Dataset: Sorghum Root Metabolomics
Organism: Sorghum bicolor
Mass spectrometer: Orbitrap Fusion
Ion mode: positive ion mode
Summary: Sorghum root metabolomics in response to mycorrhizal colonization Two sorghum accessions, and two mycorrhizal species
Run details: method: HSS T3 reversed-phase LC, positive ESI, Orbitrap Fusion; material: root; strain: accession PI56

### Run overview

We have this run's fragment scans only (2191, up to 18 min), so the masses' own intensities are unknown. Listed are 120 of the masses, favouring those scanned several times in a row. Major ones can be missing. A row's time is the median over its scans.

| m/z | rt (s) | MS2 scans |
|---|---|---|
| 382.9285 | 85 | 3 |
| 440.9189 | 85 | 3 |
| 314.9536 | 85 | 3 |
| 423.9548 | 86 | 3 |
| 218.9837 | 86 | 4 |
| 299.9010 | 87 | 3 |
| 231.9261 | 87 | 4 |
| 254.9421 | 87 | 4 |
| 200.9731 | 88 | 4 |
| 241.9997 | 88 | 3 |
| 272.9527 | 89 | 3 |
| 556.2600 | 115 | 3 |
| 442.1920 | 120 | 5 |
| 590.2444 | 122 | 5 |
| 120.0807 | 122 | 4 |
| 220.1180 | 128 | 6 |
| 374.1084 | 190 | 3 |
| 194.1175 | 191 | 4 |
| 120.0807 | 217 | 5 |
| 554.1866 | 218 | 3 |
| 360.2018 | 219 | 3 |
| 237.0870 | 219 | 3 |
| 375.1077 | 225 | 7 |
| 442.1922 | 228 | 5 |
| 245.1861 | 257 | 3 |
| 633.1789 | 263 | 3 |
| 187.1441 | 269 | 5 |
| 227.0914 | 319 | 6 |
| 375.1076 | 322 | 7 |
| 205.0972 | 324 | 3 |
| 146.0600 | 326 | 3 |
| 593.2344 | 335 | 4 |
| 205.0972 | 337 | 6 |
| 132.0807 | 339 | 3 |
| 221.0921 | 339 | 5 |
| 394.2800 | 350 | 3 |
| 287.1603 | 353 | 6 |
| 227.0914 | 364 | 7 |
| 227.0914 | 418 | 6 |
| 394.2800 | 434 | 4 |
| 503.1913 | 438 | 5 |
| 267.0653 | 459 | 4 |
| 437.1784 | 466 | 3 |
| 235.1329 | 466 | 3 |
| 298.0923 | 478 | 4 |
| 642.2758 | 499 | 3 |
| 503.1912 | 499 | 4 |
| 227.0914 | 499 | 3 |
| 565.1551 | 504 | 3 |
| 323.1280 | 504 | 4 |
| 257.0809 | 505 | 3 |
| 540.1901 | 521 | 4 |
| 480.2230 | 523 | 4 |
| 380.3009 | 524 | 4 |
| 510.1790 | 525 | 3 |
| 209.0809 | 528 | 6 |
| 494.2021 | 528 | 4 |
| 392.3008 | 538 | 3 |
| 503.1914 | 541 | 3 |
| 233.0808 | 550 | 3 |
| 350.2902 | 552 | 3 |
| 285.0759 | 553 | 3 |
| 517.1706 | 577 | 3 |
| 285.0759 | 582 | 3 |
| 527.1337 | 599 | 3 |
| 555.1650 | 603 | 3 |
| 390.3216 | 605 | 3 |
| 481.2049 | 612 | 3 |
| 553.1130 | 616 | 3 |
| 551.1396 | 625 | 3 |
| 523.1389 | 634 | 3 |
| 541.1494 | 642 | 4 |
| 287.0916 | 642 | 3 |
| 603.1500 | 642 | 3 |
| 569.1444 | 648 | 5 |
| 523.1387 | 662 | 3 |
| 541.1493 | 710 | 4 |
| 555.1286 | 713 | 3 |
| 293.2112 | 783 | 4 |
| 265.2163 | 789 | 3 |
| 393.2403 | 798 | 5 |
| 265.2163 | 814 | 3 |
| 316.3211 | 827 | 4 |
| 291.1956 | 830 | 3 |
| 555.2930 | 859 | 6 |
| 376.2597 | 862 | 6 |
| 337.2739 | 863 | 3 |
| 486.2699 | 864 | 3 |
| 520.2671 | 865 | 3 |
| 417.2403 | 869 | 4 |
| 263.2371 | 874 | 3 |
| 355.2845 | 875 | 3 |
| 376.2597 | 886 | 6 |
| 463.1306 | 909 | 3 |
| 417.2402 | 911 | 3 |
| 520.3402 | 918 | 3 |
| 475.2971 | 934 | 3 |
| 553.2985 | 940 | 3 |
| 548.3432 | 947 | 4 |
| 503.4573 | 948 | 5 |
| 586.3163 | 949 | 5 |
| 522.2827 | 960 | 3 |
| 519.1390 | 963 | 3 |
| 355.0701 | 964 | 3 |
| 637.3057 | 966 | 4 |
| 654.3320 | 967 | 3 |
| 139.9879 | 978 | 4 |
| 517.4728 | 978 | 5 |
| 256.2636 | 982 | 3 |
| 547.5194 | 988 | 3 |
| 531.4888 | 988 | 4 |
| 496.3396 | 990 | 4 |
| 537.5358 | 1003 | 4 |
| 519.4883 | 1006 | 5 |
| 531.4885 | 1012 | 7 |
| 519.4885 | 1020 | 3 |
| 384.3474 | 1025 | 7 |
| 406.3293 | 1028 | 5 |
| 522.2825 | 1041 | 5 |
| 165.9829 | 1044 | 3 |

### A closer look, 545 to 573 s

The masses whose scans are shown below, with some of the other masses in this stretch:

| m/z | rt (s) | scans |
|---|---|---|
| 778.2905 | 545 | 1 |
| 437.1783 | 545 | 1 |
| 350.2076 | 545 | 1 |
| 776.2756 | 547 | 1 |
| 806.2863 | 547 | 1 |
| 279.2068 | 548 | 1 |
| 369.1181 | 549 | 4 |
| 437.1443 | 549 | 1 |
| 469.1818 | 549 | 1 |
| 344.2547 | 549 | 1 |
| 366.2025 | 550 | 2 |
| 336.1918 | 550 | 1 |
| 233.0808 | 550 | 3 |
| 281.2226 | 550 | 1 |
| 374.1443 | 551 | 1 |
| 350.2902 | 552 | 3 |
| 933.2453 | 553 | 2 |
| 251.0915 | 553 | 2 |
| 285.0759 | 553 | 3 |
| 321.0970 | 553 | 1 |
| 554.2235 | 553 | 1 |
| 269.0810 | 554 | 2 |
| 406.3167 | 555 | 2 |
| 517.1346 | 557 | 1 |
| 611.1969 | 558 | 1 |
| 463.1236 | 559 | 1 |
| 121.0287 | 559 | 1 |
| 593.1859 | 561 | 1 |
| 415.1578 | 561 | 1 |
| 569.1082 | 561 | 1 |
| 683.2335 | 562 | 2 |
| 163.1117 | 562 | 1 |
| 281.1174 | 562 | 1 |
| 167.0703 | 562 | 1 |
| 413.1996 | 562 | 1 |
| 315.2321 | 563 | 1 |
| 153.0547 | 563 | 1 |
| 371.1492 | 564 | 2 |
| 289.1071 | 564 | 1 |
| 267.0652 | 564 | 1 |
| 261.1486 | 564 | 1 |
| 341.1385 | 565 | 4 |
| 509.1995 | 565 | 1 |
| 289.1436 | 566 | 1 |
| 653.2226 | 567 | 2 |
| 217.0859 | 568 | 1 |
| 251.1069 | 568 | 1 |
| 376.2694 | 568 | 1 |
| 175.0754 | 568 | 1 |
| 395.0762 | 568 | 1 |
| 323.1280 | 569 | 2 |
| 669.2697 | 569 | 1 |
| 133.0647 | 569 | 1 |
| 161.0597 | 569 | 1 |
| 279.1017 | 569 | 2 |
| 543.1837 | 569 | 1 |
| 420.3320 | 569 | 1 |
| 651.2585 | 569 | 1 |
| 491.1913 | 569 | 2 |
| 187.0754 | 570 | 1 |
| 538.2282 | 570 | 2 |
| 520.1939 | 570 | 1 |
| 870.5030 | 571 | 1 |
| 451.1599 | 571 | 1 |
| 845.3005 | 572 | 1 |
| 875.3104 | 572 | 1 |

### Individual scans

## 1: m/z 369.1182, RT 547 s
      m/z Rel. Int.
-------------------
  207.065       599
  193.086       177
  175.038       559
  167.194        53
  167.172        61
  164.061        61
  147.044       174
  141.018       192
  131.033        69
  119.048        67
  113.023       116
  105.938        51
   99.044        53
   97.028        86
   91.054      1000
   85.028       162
Fragments: 207.065 C11H11O4+, 91.054 C7H7+. The ion is C17H21O9+. Class: Organooxygen compounds.

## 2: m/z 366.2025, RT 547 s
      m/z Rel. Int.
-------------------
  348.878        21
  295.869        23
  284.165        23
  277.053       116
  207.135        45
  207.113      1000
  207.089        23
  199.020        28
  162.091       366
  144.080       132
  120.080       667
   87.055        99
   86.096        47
Peaks explained: 207.113 C11H15N2O2+, 162.091 C10H12NO+, 144.080 C10H10N+, 120.080 C8H10N+, 87.055 C3H7N2O+, 86.096 C5H12N+. Ion C18H28N3O5+, likely [M+H]+ of C18H27N3O5; structure open. Class: Polypeptides.
Candidates for C18H27N3O5 [M+H]+, with the chance of each: 23% Ser-Phe-Leu, CC(C)CC(NC(=O)C(Cc1ccccc1)NC(=O)C(N)CO)C(=O)O; 15% Ser-Phe-Ile, CCC(C)C(NC(=O)C(Cc1ccccc1)NC(=O)C(N)CO)C(=O)O; 62% other

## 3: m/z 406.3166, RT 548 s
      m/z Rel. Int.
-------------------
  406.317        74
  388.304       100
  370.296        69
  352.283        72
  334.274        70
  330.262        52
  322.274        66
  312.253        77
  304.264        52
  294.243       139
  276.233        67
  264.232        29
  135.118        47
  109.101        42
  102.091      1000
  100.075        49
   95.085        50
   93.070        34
Assigned ions: 388.304 C21H42NO5+, 102.091 C5H12NO+. Ion C21H44NO6+, likely [M+H]+ of C21H43NO6; structure open.

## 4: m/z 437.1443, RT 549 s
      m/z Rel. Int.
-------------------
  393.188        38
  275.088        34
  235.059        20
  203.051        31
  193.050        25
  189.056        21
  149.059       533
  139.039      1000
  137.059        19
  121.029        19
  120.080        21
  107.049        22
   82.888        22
Fragments: 149.059 C9H9O2+, 139.039 C7H7O3+. The ion is C21H25O10+. Class: Flavonoids.
Candidates for C21H24O10 [M+H]+, with the chance of each: 7% epiafzelechin 3-o-beta-d-allopyranoside, OCC1OC(OC2Cc3c(O)cc(O)cc3OC2c2ccc(O)cc2)C(O)C(O)C1O; 4% OCC1OC(Oc2cc(O)c3c(c2)OC(c2ccc(O)cc2)C(O)C3)C(O)C(O)C1O; 89% other

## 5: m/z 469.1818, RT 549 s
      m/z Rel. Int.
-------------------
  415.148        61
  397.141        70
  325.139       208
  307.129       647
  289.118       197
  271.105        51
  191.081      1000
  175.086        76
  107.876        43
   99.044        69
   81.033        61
Precursor loses C6H12O6 to 289.118. Best ion formula, uncertain: C21H29N2O10+.

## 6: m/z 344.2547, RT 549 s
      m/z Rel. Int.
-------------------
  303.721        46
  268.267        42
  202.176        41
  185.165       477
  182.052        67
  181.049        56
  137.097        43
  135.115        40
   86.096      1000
Best ion formula, uncertain: C17H34N3O4+.
Candidates for C17H33N3O4 [M+H]+, with the chance of each: 9% Val-Ile-Ile, CCC(C)C(NC(=O)C(NC(=O)C(N)C(C)C)C(C)CC)C(=O)O; 4% Ile-Val-Leu, CCC(C)C(N)C(=O)NC(C(=O)NC(CC(C)C)C(=O)O)C(C)C; 4% Ile-Val-Ile, CCC(C)C(N)C(=O)NC(C(=O)NC(C(=O)O)C(C)CC)C(C)C; 83% other

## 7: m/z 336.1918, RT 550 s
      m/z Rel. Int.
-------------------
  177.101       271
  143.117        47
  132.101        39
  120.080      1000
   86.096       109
Assigned product ions: 177.101 C10H13N2O+, 120.080 C8H10N+. Ion C17H26N3O4+, likely [M+H]+ of C17H25N3O4; structure open.
Candidates for C17H25N3O4 [M+H]+, with the chance of each: 20% Gly-Phe-Leu, CC(C)CC(NC(=O)C(Cc1ccccc1)NC(=O)CN)C(=O)O; 6% Gly-Phe-Ile, CCC(C)C(NC(=O)C(Cc1ccccc1)NC(=O)CN)C(=O)O; 3% Phe-Gly-Leu, CC(C)CC(NC(=O)CNC(=O)C(N)Cc1ccccc1)C(=O)O; 71% other

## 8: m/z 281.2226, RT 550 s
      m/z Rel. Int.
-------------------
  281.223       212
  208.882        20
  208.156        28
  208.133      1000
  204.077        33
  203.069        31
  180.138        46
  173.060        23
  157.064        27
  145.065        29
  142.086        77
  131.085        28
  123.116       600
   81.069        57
Peaks explained: 208.133 C12H18NO2+, 123.116 C9H15+. Ion C16H29N2O2+, likely [M+H]+ of C16H28N2O2; structure open.
Candidates for C16H28N2O2 [M+H]+, with the chance of each: 23% CC(C)C1CC(=O)N(C2CC(C)(C)NC(C)(C)C2)C1=O; 8% CCCC1CC(=O)N(C2CC(C)(C)NC(C)(C)C2)C1=O; 69% other

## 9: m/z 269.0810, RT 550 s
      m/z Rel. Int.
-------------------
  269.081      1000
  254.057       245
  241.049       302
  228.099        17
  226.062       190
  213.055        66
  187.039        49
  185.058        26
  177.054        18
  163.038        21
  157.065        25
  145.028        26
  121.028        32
Assigned product ions: 241.049 C14H9O4+, 213.055 C13H9O3+, 187.039 C11H7O3+. Ion C16H13O4+, likely [M+H]+ of C16H12O4; structure open.

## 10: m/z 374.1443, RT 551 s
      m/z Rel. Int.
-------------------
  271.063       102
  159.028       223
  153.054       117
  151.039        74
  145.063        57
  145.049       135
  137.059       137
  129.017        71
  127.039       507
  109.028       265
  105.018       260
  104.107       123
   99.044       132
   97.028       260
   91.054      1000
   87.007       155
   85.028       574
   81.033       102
Assigned ions: 127.039 C6H7O3+, 109.028 C6H5O2+, 91.054 C7H7+, 85.028 C4H5O2+. The ion is C16H24NO9+.

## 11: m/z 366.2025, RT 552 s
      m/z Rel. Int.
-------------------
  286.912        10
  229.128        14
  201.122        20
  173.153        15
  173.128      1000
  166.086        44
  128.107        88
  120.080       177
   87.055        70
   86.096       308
Peaks explained: 173.128 C8H17N2O2+, 86.096 C5H12N+. [M+H]+ of C18H27N3O5; a weak lead is Ser-Leu-Phe, CC(C)CC(NC(=O)C(N)CO)C(=O)NC(Cc1ccccc1)C(=O)O or something close to it. Class: Polypeptides.
Candidates for C18H27N3O5 [M+H]+, with the chance of each: 26% Ser-Leu-Phe, CC(C)CC(NC(=O)C(N)CO)C(=O)NC(Cc1ccccc1)C(=O)O; 7% Ser-Ile-Phe, CCC(C)C(NC(=O)C(N)CO)C(=O)NC(Cc1ccccc1)C(=O)O; 67% other

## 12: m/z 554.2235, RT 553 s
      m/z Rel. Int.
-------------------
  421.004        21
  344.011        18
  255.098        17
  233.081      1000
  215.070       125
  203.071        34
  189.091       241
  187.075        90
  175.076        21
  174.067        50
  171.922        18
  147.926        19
Fragment formulas: 233.081 C13H13O4+, 215.070 C13H11O3+, 189.091 C12H13O2+, 187.075 C12H11O2+. Ion C26H36NO12+, likely [M+NH4]+ of C26H32O12; structure open.

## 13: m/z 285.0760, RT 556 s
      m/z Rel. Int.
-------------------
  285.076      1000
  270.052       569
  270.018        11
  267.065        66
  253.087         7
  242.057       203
Precursor loses H2O to 267.065. [M+H]+ of C16H12O5; a weak lead is Acacetin, COc1ccc(-c2cc(=O)c3c(O)cc(O)cc3o2)cc1 or something close to it.
Candidates for C16H12O5 [M+H]+, with the chance of each: 21% Acacetin, COc1ccc(-c2cc(=O)c3c(O)cc(O)cc3o2)cc1; 8% Genkwanin, COc1cc(O)c2c(=O)cc(-c3ccc(O)cc3)oc2c1; 71% other

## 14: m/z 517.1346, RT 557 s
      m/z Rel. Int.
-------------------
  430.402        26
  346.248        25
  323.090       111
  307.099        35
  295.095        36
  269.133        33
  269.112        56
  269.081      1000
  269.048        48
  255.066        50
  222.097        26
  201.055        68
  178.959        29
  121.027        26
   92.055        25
Fragment formulas: 323.090 C19H15O5+, 269.081 C16H13O4+, 201.055 C12H9O3+. [M+H]+ of C25H24O12; a weak lead is 6'-Malonyl Ononin, COc1ccc(-c2coc3cc(OC4OC(COC(=O)CC(=O)O)C(O)C(O)C4O)ccc3c2=O)cc1 or something close to it.

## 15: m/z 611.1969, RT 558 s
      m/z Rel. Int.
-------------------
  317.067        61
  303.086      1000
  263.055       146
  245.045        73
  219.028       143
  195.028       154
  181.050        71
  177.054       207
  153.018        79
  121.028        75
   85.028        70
Assigned product ions: 303.086 C16H15O6+, 263.055 C13H11O6+, 195.028 C9H7O5+, 177.054 C10H9O3+. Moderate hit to Neohesperidin, C1(O)C(CO)OC(Oc2cc(O)c3c(c2)OC(c2ccc(OC)c(O)c2)CC3=O)C(OC2OC(C)C(O)C(O)C2O)C1O; C28H34O15 as [M+H]+. The formula is firmer than the structure. Could also be Hesperidin (COc1ccc(C2CC(=O)c3c(O)cc(OC4OC(COC5OC(C)C(O)C(O)C5O)C(O)C(O)C4O)cc3O2)cc1O).

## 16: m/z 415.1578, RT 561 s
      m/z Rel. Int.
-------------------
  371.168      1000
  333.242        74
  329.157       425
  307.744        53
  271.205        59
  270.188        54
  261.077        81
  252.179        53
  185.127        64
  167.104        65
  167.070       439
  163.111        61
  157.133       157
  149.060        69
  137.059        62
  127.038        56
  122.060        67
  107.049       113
Precursor loses CO2 to 371.168, C3H2O3 to 329.157. Assigned product ions: 167.104 C8H16NaO2+, 167.070 C9H11O3+, 149.060 C9H9O2+, 107.049 C7H7O+. Ion C17H28NaO10+, likely [M+Na]+ of C17H28O10; structure open.

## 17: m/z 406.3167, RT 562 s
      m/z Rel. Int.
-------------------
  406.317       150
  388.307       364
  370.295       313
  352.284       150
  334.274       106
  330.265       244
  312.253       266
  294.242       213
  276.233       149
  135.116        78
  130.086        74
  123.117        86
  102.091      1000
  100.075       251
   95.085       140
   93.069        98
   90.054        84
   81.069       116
Precursor loses 2 H2O to 370.295, 3 H2O to 352.284. Ion C21H44NO6+, likely [M+H]+ of C21H43NO6; structure open.

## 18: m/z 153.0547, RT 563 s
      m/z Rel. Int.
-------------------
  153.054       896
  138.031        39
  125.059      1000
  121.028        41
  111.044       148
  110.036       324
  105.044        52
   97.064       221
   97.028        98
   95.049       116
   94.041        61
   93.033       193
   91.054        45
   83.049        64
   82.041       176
Peaks explained: 125.059 C7H9O2+, 97.064 C6H9O+. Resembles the [M+H]+ spectrum of Penicillic acid (C=C(C)C(=O)C(=CC(=O)O)OC, m/z 171.0652); the precursor differs by -H2O. That gives C8H9O3+. The link is tentative.

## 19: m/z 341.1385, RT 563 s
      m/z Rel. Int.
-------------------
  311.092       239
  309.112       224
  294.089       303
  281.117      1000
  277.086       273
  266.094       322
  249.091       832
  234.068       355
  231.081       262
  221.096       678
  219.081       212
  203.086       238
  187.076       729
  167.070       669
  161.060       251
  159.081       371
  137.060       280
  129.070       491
Precursor loses CH4O to 309.112, C2H4O2 to 281.117. Peaks explained: 221.096 C16H13O+, 187.076 C12H11O2+, 167.070 C9H11O3+, 159.081 C11H11O+, 137.060 C8H9O2+, 129.070 C10H9+. The ion is C20H21O5+.

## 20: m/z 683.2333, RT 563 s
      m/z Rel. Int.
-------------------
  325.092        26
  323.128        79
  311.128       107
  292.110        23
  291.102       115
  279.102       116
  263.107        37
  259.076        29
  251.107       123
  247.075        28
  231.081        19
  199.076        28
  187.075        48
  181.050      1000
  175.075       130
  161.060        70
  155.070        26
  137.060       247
Fragments: 181.050 C9H9O4+, 175.075 C11H11O2+, 137.060 C8H9O2+. The ion is C35H39O14+.

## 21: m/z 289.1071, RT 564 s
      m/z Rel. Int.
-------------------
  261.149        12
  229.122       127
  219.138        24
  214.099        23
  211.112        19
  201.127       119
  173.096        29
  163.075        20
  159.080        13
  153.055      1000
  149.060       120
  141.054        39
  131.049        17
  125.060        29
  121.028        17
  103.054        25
Fragment formulas: 201.127 C14H17O+, 153.055 C8H9O3+, 149.060 C9H9O2+. [M+H]+ of C16H16O5; a weak lead is Loureirin D, COc1cc(O)cc(O)c1CCC(=O)c1ccc(O)cc1 or something close to it.

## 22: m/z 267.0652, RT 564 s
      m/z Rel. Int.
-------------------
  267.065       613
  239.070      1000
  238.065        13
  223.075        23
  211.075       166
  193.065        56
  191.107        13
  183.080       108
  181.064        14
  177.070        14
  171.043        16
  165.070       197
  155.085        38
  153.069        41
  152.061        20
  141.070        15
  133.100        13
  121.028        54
Level 3: related to the [M+H]+ ion of 1-Hydroxyanthraquinone, O=C1c2ccccc2C(=O)c2c(O)cccc21, with +C2H2O (+42.0106 Da). That gives C16H10O4 ([M+H]+). Treat the relationship as a lead only.

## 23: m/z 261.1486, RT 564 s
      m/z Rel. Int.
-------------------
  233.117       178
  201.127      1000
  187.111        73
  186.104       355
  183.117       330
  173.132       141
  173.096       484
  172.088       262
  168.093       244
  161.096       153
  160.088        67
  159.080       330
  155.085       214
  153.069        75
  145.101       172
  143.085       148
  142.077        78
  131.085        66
Peaks explained: 233.117 C14H17O3+, 201.127 C14H17O+, 183.117 C14H15+, 173.096 C12H13O+, 159.080 C11H11O+, 155.085 C12H11+. The ion is C16H21O3+.

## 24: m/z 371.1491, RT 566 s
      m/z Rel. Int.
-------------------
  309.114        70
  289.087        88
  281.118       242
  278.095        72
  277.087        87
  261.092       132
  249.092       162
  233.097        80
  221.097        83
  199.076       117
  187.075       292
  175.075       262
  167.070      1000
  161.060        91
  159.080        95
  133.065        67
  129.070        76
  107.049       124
Fragments: 187.075 C12H11O2+, 175.075 C11H11O2+, 167.070 C9H11O3+, 107.049 C7H7O+. Best ion formula, uncertain: C21H23O6+.
Candidates for C21H24O7 [M+H-H2O]+, with the chance of each: 20% Simulanol, COc1cc(C2Oc3c(OC)cc(C=CCO)cc3C2CO)cc(OC)c1O; 80% other

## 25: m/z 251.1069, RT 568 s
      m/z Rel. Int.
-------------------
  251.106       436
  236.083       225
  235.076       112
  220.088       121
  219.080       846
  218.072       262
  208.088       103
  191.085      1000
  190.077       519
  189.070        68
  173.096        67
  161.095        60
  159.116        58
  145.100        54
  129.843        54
Assigned ions: 219.080 C16H11O+, 191.085 C15H11+. The ion is C17H15O2+.

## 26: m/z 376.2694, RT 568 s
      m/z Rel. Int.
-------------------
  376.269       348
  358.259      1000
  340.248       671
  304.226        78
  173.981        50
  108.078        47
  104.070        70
Precursor loses 2 H2O to 340.248. Peaks explained: 340.248 C19H34NO4+, 304.226 C19H30NO2+. Ion C19H38NO6+, likely [M+H]+ of C19H37NO6; structure open.

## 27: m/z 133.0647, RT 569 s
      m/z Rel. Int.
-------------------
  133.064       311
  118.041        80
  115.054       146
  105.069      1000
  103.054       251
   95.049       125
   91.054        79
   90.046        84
Peaks explained: 115.054 C9H7+, 105.069 C8H9+, 103.054 C8H7+, 95.049 C6H7O+, 91.054 C7H7+. The ion is C9H9O+.

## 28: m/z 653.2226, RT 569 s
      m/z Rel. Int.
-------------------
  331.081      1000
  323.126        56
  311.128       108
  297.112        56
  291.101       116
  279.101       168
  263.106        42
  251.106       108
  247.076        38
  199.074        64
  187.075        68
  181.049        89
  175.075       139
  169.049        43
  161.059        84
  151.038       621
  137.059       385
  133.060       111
Fragments: 331.081 C17H15O7+, 151.038 C8H7O3+. Best ion formula, uncertain: C34H37O13+.
Candidates for C34H38O14 [M+H-H2O]+, with the chance of each: 37% COc1cc(C(=O)OCC2OC(Oc3ccc(C4OCC5C(c6ccc(O)c(OC)c6)OCC45)cc3OC)C(O)C(O)C2O)ccc1O; 63% other

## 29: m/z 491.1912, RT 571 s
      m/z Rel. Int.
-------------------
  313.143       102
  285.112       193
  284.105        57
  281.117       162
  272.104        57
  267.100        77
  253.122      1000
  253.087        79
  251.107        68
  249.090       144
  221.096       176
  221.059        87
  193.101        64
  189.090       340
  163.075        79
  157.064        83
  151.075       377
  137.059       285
Peaks explained: 253.122 C17H17O2+, 189.090 C12H13O2+, 151.075 C9H11O2+. Best ion formula, uncertain: C25H31O10+.

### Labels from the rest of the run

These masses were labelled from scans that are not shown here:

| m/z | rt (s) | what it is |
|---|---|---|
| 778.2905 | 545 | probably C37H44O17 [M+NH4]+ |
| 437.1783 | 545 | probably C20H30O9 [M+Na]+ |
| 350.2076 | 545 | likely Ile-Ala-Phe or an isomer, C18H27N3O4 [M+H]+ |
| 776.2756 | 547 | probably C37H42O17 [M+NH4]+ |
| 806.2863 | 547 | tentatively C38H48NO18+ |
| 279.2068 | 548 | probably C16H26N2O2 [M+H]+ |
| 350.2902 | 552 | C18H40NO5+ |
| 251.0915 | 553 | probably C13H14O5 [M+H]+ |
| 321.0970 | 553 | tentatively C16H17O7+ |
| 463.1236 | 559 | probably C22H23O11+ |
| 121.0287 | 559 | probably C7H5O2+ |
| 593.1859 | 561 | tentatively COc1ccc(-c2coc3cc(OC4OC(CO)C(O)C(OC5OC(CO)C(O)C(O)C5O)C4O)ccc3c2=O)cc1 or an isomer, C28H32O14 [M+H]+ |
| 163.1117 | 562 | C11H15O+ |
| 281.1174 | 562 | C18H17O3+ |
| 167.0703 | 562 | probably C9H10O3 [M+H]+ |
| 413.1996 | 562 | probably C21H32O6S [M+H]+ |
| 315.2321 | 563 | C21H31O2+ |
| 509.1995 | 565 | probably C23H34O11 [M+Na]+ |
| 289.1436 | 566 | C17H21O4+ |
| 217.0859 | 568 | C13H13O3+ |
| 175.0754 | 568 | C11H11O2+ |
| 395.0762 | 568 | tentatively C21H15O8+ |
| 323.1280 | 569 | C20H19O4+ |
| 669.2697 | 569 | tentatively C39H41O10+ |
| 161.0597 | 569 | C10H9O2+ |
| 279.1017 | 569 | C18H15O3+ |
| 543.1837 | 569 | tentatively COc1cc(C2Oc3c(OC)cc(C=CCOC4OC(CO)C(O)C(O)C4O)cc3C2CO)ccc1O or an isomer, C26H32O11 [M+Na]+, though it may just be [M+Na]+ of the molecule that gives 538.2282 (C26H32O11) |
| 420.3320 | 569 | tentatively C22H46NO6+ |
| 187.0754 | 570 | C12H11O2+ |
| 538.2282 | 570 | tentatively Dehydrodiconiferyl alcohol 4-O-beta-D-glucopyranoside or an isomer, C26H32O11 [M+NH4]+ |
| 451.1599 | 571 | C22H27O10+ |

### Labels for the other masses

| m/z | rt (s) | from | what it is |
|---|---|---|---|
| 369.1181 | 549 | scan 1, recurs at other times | C17H21O9+ (perhaps background, or a peak's tail) |
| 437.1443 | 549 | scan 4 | C21H25O10+ |
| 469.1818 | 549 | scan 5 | tentatively C21H29N2O10+ |
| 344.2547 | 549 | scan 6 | tentatively C17H34N3O4+ |
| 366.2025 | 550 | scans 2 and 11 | tentatively Ser-Leu-Phe or an isomer, C18H27N3O5 [M+H]+ |
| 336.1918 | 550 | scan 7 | probably C17H25N3O4 [M+H]+ |
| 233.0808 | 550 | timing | probably [M+H-H2O]+ of the molecule that gives 251.0915 (C13H14O5) |
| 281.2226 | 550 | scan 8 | probably C16H28N2O2 [M+H]+ |
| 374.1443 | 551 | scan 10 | C16H24NO9+ |
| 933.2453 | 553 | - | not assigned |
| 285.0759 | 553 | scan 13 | tentatively Acacetin or an isomer, C16H12O5 [M+H]+ |
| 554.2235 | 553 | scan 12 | probably C26H32O12 [M+NH4]+ |
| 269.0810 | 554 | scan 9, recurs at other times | probably C16H12O4 [M+H]+ (perhaps background, or a peak's tail) |
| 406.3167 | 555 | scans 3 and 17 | probably C21H43NO6 [M+H]+ |
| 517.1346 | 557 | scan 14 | tentatively 6'-Malonyl Ononin or an isomer, C25H24O12 [M+H]+ |
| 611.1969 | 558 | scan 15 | tentatively Neohesperidin or an isomer, C28H34O15 [M+H]+ |
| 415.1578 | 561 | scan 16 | probably C17H28O10 [M+Na]+ |
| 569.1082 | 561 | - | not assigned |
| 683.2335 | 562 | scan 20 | C35H39O14+ |
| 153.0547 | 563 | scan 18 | C8H9O3+ |
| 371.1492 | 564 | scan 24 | tentatively C21H23O6+ |
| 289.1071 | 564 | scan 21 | tentatively Loureirin D or an isomer, C16H16O5 [M+H]+ |
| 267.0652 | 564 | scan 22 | probably C16H10O4 [M+H]+ |
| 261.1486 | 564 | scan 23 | C16H21O3+ |
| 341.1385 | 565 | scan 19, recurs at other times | C20H21O5+ (perhaps background, or a peak's tail) |
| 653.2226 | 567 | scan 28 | tentatively C34H37O13+ |
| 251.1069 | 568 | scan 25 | C17H15O2+ |
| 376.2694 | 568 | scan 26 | probably C19H37NO6 [M+H]+ |
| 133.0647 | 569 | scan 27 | C9H9O+ |
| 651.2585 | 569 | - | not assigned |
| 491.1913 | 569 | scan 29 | tentatively C25H31O10+ |
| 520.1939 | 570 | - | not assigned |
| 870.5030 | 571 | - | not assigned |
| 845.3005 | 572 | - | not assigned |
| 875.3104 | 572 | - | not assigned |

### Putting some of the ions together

- At 553 s, 2 masses probably come from one molecule, C13H14O5: 251.0915 [M+H]+ and 233.0808 [M+H-H2O]+.